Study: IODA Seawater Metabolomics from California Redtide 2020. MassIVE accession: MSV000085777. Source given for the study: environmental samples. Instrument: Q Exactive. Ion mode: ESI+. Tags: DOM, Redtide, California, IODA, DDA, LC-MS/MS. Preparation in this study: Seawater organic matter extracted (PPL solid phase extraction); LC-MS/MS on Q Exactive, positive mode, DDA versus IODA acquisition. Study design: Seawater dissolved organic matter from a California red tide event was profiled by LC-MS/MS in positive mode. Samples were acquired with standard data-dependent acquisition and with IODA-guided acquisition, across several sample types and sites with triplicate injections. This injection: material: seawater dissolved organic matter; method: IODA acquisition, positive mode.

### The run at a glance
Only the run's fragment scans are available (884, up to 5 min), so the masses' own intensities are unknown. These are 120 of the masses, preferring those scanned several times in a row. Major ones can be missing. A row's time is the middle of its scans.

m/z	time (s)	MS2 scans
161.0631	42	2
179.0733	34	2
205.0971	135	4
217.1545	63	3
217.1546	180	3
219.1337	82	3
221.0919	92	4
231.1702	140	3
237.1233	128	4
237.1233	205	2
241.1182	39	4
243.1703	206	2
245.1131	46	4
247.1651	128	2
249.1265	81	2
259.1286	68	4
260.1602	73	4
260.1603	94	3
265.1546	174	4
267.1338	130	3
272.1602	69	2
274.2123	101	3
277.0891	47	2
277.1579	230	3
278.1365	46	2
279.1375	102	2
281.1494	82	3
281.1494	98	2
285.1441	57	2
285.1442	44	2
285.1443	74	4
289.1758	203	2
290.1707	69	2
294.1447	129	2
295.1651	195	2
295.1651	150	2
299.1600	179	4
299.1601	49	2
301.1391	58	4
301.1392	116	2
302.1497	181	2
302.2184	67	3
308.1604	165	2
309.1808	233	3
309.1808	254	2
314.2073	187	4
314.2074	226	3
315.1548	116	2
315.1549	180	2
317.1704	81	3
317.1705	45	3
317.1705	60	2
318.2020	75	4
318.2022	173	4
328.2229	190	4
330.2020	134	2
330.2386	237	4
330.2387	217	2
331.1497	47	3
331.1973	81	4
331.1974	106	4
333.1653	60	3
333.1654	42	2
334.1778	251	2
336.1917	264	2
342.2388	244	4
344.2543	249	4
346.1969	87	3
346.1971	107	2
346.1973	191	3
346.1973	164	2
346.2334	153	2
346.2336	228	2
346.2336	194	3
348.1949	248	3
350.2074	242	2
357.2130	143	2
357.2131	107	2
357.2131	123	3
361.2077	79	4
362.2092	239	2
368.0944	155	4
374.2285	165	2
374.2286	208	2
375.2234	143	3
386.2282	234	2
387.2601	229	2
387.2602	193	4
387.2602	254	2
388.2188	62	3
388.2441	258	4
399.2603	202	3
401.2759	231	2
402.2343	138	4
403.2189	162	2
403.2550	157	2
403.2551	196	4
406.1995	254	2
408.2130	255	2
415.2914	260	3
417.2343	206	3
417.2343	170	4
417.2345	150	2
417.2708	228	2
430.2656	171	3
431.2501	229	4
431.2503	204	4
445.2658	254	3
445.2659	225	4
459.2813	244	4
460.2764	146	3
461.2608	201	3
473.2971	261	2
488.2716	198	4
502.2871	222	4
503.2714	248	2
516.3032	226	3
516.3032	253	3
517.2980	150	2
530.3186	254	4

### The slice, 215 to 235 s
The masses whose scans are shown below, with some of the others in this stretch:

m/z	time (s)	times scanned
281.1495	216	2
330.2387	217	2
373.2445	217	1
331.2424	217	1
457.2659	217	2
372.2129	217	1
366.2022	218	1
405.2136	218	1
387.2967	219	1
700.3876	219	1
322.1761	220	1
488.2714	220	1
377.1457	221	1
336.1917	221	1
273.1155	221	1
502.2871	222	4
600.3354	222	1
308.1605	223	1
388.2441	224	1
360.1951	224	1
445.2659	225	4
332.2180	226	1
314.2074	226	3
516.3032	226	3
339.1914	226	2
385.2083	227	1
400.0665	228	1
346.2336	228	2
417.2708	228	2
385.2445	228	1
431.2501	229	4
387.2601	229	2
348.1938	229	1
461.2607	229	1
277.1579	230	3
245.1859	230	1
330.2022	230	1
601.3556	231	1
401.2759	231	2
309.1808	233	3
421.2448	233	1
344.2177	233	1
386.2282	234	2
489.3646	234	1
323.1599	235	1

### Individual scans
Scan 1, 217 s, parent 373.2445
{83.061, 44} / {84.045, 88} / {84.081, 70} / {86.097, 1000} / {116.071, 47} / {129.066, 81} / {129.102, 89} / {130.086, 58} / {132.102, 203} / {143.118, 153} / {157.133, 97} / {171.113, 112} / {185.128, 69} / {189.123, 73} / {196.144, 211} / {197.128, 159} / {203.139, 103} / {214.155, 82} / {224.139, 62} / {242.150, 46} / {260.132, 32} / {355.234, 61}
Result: Tentatively Gln-Leu-Ile, CCC(C)C(NC(=O)C(CC(C)C)NC(=O)C(N)CCC(N)=O)C(=O)O or a related isomer (C17H32N4O5, [M+H]+).
Fragment ions: 355.234 C17H31N4O4+ loss of H2O; 242.150 C11H20N3O3+ loss of C6H13NO2; 224.139 C11H18N3O2+ loss of C6H15NO3; 214.155 C10H20N3O2+ loss of C7H13NO3; 203.139 C9H19N2O3+ loss of C8H14N2O2; 197.128 C10H17N2O2+ loss of C7H16N2O3; 196.144 C10H18N3O+ loss of C7H15NO4; 189.123 C8H17N2O3+ loss of C9H16N2O2; 185.128 C9H17N2O2+ loss of C8H16N2O3; 171.113 C8H15N2O2+; 157.133 C8H17N2O+; 132.102 C6H14NO2+; 130.086 C6H12NO2+; 129.066 C5H9N2O2+; 116.071 C5H10NO2+; 86.097 C5H12N+; 84.081 C5H10N+; 84.045 C4H6NO+; 83.061 C4H7N2+

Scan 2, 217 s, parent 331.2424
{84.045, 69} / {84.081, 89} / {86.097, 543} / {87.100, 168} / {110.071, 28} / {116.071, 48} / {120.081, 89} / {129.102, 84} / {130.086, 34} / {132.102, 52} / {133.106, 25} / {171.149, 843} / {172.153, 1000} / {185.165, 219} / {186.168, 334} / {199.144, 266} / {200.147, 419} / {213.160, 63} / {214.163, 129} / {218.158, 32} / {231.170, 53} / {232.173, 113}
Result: Ion formula probably C16H32N3O4+. The selected precursor is its M+1 isotope peak.

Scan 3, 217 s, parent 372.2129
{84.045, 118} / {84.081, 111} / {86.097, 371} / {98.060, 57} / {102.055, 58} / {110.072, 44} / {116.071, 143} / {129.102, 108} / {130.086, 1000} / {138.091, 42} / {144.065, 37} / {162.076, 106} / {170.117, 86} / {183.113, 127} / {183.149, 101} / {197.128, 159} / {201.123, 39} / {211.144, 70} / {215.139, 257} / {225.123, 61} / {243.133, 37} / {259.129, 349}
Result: Likely formula C17H29N3O6 ([M+H]+, ion C17H30N3O6+). Class: Carboxylic acids and derivatives.
Fragment ions: 259.129 C11H19N2O5+ loss of C6H11NO; 225.123 C11H17N2O3+ loss of C6H13NO3; 215.139 C10H19N2O3+ loss of C7H11NO3; 211.144 C11H19N2O2+ loss of C6H11NO4; 197.128 C10H17N2O2+ loss of C7H13NO4; 183.149 C10H19N2O+ loss of C7H11NO5; 183.113 C9H15N2O2+ loss of C8H15NO4; 170.117 C9H16NO2+; 162.076 C6H12NO4+; 138.091 C8H12NO+; 130.086 C6H12NO2+; 116.071 C5H10NO2+; 110.072 C5H8N3+; 102.055 C4H8NO2+; 98.060 C5H8NO+; 86.097 C5H12N+; 84.081 C5H10N+; 84.045 C4H6NO+

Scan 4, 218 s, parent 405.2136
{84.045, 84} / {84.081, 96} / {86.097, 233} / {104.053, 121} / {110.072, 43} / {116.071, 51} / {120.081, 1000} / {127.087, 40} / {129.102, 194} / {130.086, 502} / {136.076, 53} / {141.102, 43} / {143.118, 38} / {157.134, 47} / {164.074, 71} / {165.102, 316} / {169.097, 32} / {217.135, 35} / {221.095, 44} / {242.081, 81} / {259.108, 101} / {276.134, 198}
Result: Ion formula probably C20H29N4O5+. The call may need more than this one scan.
Fragment ions: 276.134 C14H18N3O3+ loss of C6H11NO2; 259.108 C14H15N2O3+ loss of C6H14N2O2; 242.081 C14H12NO3+ loss of C6H17N3O2; 165.102 C9H13N2O+; 157.134 C8H17N2O+; 141.102 C7H13N2O+; 136.076 C8H10NO+; 130.086 C6H12NO2+; 116.071 C5H10NO2+; 110.072 C5H8N3+; 86.097 C5H12N+; 84.081 C5H10N+; 84.045 C4H6NO+
Chance of each structure for C20H30N4O6 [M+H-H2O]+: Glu-Lys-Phe, NCCCCC(NC(=O)C(N)CCC(=O)O)C(=O)NC(Cc1ccccc1)C(=O)O: 10%; something else: 90%

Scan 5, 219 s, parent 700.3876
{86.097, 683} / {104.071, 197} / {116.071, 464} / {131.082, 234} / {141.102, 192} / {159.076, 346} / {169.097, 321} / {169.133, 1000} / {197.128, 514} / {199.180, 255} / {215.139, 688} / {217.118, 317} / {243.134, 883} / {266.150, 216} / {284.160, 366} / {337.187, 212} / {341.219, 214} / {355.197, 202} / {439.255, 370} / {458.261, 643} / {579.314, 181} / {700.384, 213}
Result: Small ions: 169.133 C9H17N2O+, 169.097 C8H13N2O2+, 159.076 C6H11N2O3+, 141.102 C7H13N2O+, 131.082 C5H11N2O2+, 116.071 C5H10NO2+, 104.071 C4H10NO2+. Candidate ion formulas, none certain: C40H51FN5O5+, score 0.31. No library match.

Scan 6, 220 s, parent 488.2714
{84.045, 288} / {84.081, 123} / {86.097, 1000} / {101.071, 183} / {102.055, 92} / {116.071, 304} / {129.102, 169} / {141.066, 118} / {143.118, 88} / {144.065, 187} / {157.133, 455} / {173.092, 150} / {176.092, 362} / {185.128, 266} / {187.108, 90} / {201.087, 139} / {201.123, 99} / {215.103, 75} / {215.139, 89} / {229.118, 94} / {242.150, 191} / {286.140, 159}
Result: Ion formula probably C21H38N5O8+. The call may need more than this one scan.
Fragment ions: 286.140 C12H20N3O5+; 242.150 C11H20N3O3+; 229.118 C10H17N2O4+; 215.139 C10H19N2O3+; 215.103 C9H15N2O4+; 201.123 C9H17N2O3+; 201.087 C8H13N2O4+; 187.108 C8H15N2O3+; 185.128 C9H17N2O2+; 176.092 C7H14NO4+; 173.092 C7H13N2O3+; 157.133 C8H17N2O+; 144.065 C6H10NO3+; 141.066 C6H9N2O2+; 116.071 C5H10NO2+; 102.055 C4H8NO2+; 101.071 C4H9N2O+; 86.097 C5H12N+; 84.081 C5H10N+; 84.045 C4H6NO+

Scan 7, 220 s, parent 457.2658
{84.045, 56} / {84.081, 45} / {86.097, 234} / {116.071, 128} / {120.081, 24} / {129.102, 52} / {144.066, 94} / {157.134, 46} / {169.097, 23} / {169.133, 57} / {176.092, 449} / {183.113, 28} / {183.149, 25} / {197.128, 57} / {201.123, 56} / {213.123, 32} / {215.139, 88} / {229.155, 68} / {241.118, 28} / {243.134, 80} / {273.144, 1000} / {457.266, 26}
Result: Small ions: 169.133 C9H17N2O+, 144.066 C6H10NO3+, 116.071 C5H10NO2+. Candidate ion formulas, none certain: C21H37N4O7+, score 0.15. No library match.

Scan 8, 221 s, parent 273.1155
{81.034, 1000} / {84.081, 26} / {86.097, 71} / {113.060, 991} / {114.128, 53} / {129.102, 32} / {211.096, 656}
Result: Small ions: 113.060 C6H9O2+. Formula: undetermined. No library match.

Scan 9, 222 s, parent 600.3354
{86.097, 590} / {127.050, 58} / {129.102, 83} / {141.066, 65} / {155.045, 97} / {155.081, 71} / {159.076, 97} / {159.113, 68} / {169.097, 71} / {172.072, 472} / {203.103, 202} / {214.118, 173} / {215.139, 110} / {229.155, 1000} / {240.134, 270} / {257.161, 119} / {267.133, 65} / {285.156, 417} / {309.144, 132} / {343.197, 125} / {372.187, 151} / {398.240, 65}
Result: Likely formula C26H45N7O9 ([M+H]+, ion C26H46N7O9+).
Fragment ions: 398.240 C18H32N5O5+; 372.187 C15H26N5O6+; 343.197 C15H27N4O5+; 309.144 C15H21N2O5+; 285.156 C12H21N4O4+; 267.133 C13H19N2O4+; 257.161 C11H21N4O3+; 240.134 C11H18N3O3+; 229.155 C11H21N2O3+; 215.139 C10H19N2O3+; 214.118 C9H16N3O3+; 203.103 C8H15N2O4+; 172.072 C6H10N3O3+; 169.097 C8H13N2O2+; 159.113 C7H15N2O2+; 159.076 C6H11N2O3+; 155.081 C7H11N2O2+; 155.045 C6H7N2O3+; 141.066 C6H9N2O2+; 127.050 C5H7N2O2+; 86.097 C5H12N+

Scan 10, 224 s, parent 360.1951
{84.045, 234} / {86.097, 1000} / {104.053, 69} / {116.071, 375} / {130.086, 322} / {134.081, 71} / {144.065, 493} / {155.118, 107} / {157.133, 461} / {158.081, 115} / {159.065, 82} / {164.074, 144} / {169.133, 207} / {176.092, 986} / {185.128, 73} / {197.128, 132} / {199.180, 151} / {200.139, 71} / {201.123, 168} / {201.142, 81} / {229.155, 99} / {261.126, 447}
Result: Small ions: 169.133 C9H17N2O+, 159.065 C7H11O4+, 158.081 C7H12NO3+, 157.133 C8H17N2O+, 155.118 C8H15N2O+, 144.065 C6H10NO3+, 134.081 C5H12NO3+, 130.086 C6H12NO2+, 116.071 C5H10NO2+. Formula: undetermined. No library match.

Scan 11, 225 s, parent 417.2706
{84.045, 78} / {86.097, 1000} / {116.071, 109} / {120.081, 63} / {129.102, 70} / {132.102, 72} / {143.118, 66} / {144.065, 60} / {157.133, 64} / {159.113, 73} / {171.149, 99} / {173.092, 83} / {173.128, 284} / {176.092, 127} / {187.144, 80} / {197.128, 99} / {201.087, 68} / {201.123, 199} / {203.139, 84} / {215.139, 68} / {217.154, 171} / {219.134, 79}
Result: Likely formula C19H36N4O6 ([M+H]+, ion C19H37N4O6+).
Fragment ions: 219.134 C9H19N2O4+ loss of C10H18N2O2; 217.154 C10H21N2O3+; 215.139 C10H19N2O3+; 203.139 C9H19N2O3+; 201.123 C9H17N2O3+; 201.087 C8H13N2O4+; 197.128 C10H17N2O2+; 187.144 C9H19N2O2+; 176.092 C7H14NO4+; 173.128 C8H17N2O2+; 173.092 C7H13N2O3+; 171.149 C9H19N2O+; 159.113 C7H15N2O2+; 157.133 C8H17N2O+; 144.065 C6H10NO3+; 132.102 C6H14NO2+; 116.071 C5H10NO2+; 86.097 C5H12N+; 84.045 C4H6NO+

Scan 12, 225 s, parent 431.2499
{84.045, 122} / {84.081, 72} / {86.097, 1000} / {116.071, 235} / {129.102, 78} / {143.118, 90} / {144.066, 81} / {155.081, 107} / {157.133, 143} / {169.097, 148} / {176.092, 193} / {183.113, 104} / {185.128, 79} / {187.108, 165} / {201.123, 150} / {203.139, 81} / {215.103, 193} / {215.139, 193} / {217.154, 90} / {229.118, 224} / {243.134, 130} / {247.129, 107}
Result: Likely formula C19H34N4O7 ([M+H]+, ion C19H35N4O7+). A better scan would help confirm this.
Fragment ions: 247.129 C10H19N2O5+ loss of C9H16N2O2; 243.134 C11H19N2O4+ loss of C8H16N2O3; 229.118 C10H17N2O4+; 217.154 C10H21N2O3+; 215.139 C10H19N2O3+; 215.103 C9H15N2O4+; 203.139 C9H19N2O3+; 201.123 C9H17N2O3+; 187.108 C8H15N2O3+; 185.128 C9H17N2O2+; 183.113 C9H15N2O2+; 176.092 C7H14NO4+; 169.097 C8H13N2O2+; 157.133 C8H17N2O+; 155.081 C7H11N2O2+; 144.066 C6H10NO3+; 116.071 C5H10NO2+; 86.097 C5H12N+; 84.081 C5H10N+; 84.045 C4H6NO+

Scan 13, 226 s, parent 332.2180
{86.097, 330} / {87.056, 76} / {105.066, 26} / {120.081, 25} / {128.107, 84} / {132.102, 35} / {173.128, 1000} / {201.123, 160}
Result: Likely formula C15H29N3O5 ([M+H]+, ion C15H30N3O5+). Class: Carboxylic acids and derivatives.
Fragment ions: 201.123 C9H17N2O3+ loss of C6H13NO2; 173.128 C8H17N2O2+ loss of C7H13NO3; 128.107 C7H14NO+; 87.056 C3H7N2O+; 86.097 C5H12N+
Chance of each structure for C15H29N3O5 [M+H]+: Ser-Ile-Ile, CCC(C)C(NC(=O)C(NC(=O)C(N)CO)C(C)CC)C(=O)O: 16%; Ser-Ile-Leu, CCC(C)C(NC(=O)C(N)CO)C(=O)NC(CC(C)C)C(=O)O: 10%; Ser-Leu-Leu, CC(C)CC(NC(=O)C(CC(C)C)NC(=O)C(N)CO)C(=O)O: 4%; Ser-Leu-Ile, CCC(C)C(NC(=O)C(CC(C)C)NC(=O)C(N)CO)C(=O)O: 4%; something else: 66%

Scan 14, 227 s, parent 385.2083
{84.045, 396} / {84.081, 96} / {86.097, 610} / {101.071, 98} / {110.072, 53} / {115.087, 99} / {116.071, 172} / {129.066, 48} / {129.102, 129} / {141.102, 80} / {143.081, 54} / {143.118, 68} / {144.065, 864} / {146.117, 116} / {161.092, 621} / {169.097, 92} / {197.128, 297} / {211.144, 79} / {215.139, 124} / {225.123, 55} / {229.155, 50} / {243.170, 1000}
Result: Ion formula probably C17H29N4O6+.
Fragment ions: 243.170 C12H23N2O3+ loss of C5H6N2O3; 229.155 C11H21N2O3+ loss of C6H8N2O3; 225.123 C11H17N2O3+ loss of C6H12N2O3; 215.139 C10H19N2O3+ loss of C7H10N2O3; 211.144 C11H19N2O2+ loss of C6H10N2O4; 197.128 C10H17N2O2+ loss of C7H12N2O4; 169.097 C8H13N2O2+; 161.092 C6H13N2O3+; 146.117 C7H16NO2+; 144.065 C6H10NO3+; 143.081 C6H11N2O2+; 141.102 C7H13N2O+; 129.066 C5H9N2O2+; 116.071 C5H10NO2+; 115.087 C5H11N2O+; 110.072 C5H8N3+; 101.071 C4H9N2O+; 86.097 C5H12N+; 84.081 C5H10N+; 84.045 C4H6NO+

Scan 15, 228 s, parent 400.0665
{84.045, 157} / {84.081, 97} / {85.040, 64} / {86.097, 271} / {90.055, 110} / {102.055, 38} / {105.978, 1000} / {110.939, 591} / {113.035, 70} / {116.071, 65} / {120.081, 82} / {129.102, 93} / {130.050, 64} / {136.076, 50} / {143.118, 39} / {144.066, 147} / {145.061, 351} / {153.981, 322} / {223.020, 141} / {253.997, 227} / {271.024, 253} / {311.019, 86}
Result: Likely formula C12H21N3O6S3 ([M+H]+, ion C12H22N3O6S3+).
Fragment ions: 311.019 C9H15N2O4S3+ loss of C3H7NO2; 271.024 C7H15N2O3S3+ loss of C5H7NO3; 253.997 C7H12NO3S3+ loss of C5H10N2O3; 223.020 C6H11N2O3S2+ loss of C6H11NO3S; 153.981 C2H4NO5S+; 145.061 C5H9N2O3+; 144.066 C6H10NO3+; 136.076 C8H10NO+; 130.050 C5H8NO3+; 116.071 C5H10NO2+; 113.035 C4H5N2O2+; 105.978 C2H4NS2+; 90.055 C3H8NO2+; 86.097 C5H12N+; 85.040 C3H5N2O+; 84.081 C5H10N+; 84.045 C4H6NO+

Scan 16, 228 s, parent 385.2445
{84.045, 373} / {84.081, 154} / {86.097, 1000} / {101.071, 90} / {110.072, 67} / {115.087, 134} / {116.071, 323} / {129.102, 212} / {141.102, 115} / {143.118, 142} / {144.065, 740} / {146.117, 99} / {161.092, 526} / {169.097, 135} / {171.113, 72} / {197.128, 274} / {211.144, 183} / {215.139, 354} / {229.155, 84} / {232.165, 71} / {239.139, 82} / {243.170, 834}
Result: Ion formula probably C18H33N4O5+.
Fragment ions: 243.170 C12H23N2O3+ loss of C6H10N2O2; 239.139 C12H19N2O3+ loss of C6H14N2O2; 232.165 C10H22N3O3+ loss of C8H11NO2; 229.155 C11H21N2O3+ loss of C7H12N2O2; 215.139 C10H19N2O3+ loss of C8H14N2O2; 211.144 C11H19N2O2+ loss of C7H14N2O3; 197.128 C10H17N2O2+ loss of C8H16N2O3; 171.113 C8H15N2O2+; 169.097 C8H13N2O2+; 161.092 C6H13N2O3+; 146.117 C7H16NO2+; 144.065 C6H10NO3+; 141.102 C7H13N2O+; 116.071 C5H10NO2+; 115.087 C5H11N2O+; 110.072 C5H8N3+; 101.071 C4H9N2O+; 86.097 C5H12N+; 84.081 C5H10N+; 84.045 C4H6NO+

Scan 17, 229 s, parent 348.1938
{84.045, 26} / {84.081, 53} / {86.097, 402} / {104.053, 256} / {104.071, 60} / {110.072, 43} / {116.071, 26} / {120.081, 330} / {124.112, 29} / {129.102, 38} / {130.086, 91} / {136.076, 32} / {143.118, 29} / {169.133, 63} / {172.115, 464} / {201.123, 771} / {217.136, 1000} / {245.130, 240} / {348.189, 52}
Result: Small ions: 169.133 C9H17N2O+, 130.086 C6H12NO2+, 104.071 C4H10NO2+. Formula: undetermined. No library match.

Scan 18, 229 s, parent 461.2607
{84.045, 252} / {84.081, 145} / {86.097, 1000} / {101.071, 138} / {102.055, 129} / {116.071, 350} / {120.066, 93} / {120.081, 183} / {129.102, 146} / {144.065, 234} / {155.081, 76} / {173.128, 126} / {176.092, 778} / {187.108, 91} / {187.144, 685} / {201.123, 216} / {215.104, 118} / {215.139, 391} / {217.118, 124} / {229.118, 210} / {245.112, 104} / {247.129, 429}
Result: Ion formula probably C20H37N4O8+.
Fragment ions: 247.129 C10H19N2O5+; 245.112 C10H17N2O5+; 229.118 C10H17N2O4+; 217.118 C9H17N2O4+; 215.139 C10H19N2O3+; 201.123 C9H17N2O3+; 187.144 C9H19N2O2+; 187.108 C8H15N2O3+; 176.092 C7H14NO4+; 173.128 C8H17N2O2+; 155.081 C7H11N2O2+; 144.065 C6H10NO3+; 116.071 C5H10NO2+; 102.055 C4H8NO2+; 101.071 C4H9N2O+; 86.097 C5H12N+; 84.081 C5H10N+; 84.045 C4H6NO+

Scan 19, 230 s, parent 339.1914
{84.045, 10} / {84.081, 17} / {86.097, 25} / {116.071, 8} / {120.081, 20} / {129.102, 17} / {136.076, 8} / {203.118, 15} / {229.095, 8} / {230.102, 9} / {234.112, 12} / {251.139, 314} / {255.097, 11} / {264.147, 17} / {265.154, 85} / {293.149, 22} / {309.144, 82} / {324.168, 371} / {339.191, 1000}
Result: Ion formula probably C17H27N2O5+.
Fragment ions: 339.191 C17H27N2O5+ (precursor); 324.168 C16H24N2O5+•; 309.144 C15H21N2O5+ loss of C2H6; 293.149 C15H21N2O4+ loss of C2H6O; 265.154 C14H21N2O3+ loss of C3H6O2; 251.139 C13H19N2O3+ loss of C4H8O2; 203.118 C12H15N2O+ loss of C5H12O4; 86.097 C5H12N+; 84.081 C5H10N+

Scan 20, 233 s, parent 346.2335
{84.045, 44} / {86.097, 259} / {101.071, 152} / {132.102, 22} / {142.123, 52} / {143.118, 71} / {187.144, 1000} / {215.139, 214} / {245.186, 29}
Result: Tentatively Thr-Ile-Leu, CCC(C)C(NC(=O)C(N)C(C)O)C(=O)NC(CC(C)C)C(=O)O or a related isomer (C16H31N3O5, [M+H]+). Class: Polypeptides.
Fragment ions: 215.139 C10H19N2O3+ loss of C6H13NO2; 187.144 C9H19N2O2+ loss of C7H13NO3; 142.123 C8H16NO+; 101.071 C4H9N2O+; 86.097 C5H12N+; 84.045 C4H6NO+
Chance of each structure for C16H31N3O5 [M+H]+: Thr-Ile-Leu, CCC(C)C(NC(=O)C(N)C(C)O)C(=O)NC(CC(C)C)C(=O)O: 9%; Thr-Ile-Ile, CCC(C)C(NC(=O)C(NC(=O)C(N)C(C)O)C(C)CC)C(=O)O: 5%; Thr-Leu-Leu, CC(C)CC(NC(=O)C(CC(C)C)NC(=O)C(N)C(C)O)C(=O)O: 5%; Thr-Leu-Ile, CCC(C)C(NC(=O)C(CC(C)C)NC(=O)C(N)C(C)O)C(=O)O: 4%; something else: 77%

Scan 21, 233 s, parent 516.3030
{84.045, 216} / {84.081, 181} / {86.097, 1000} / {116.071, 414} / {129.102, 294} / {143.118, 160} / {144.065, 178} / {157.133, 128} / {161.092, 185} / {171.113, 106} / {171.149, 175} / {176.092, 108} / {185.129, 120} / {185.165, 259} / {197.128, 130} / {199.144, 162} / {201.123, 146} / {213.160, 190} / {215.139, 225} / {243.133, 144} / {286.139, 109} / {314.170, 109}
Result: Likely formula C23H41N5O8 ([M+H]+, ion C23H42N5O8+). A better scan would help confirm this.
Fragment ions: 314.170 C14H24N3O5+; 286.139 C12H20N3O5+; 243.133 C11H19N2O4+; 215.139 C10H19N2O3+; 213.160 C11H21N2O2+; 201.123 C9H17N2O3+; 199.144 C10H19N2O2+; 197.128 C10H17N2O2+; 185.165 C10H21N2O+; 185.129 C9H17N2O2+; 176.092 C7H14NO4+; 171.149 C9H19N2O+; 171.113 C8H15N2O2+; 161.092 C6H13N2O3+; 157.133 C8H17N2O+; 144.065 C6H10NO3+; 116.071 C5H10NO2+; 86.097 C5H12N+; 84.081 C5H10N+; 84.045 C4H6NO+

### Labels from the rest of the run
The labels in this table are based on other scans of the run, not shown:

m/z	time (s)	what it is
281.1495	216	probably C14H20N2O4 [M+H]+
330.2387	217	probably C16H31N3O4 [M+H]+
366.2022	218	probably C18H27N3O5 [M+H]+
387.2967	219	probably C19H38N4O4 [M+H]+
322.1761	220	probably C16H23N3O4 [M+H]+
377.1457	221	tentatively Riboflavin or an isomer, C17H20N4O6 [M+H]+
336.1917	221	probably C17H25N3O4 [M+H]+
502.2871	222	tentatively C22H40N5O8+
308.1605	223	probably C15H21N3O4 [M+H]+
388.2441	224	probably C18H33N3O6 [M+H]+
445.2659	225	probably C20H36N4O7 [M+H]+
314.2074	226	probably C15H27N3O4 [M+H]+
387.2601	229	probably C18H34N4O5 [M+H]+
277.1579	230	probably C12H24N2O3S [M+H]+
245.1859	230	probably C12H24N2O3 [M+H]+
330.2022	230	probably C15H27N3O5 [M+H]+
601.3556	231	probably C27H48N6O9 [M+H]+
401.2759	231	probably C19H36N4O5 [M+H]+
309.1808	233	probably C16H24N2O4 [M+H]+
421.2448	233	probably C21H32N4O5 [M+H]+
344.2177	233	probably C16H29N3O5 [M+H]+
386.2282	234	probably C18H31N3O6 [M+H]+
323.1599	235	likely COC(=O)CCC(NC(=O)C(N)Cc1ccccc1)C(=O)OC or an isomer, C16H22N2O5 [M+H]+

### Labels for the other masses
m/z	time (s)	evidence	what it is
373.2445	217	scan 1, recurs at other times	tentatively Gln-Leu-Ile or an isomer, C17H32N4O5 [M+H]+ (perhaps background, or a peak's tail)
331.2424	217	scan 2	perhaps an isotope peak of C16H32N3O4+
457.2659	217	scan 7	unassigned
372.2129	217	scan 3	probably C17H29N3O6 [M+H]+
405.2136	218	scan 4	tentatively C20H29N4O5+
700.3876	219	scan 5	unassigned
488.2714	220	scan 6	tentatively C21H38N5O8+
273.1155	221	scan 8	unassigned
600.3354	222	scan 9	probably C26H45N7O9 [M+H]+
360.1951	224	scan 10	unassigned
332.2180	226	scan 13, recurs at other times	probably C15H29N3O5 [M+H]+ (perhaps background, or a peak's tail)
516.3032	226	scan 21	probably C23H41N5O8 [M+H]+
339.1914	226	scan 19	tentatively C17H27N2O5+
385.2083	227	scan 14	tentatively C17H29N4O6+
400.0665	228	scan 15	probably C12H21N3O6S3 [M+H]+
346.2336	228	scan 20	tentatively Thr-Ile-Leu or an isomer, C16H31N3O5 [M+H]+
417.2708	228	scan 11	probably C19H36N4O6 [M+H]+
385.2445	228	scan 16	tentatively C18H33N4O5+
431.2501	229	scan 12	probably C19H34N4O7 [M+H]+
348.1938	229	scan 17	unassigned
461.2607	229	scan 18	tentatively C20H37N4O8+
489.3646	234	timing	probably [2M+H]+ of the molecule that gives 245.1859 (C12H24N2O3)

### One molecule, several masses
- At 230 s, 2 masses probably come from one molecule, C12H24N2O3: 245.1859 [M+H]+ and 489.3646 [2M+H]+.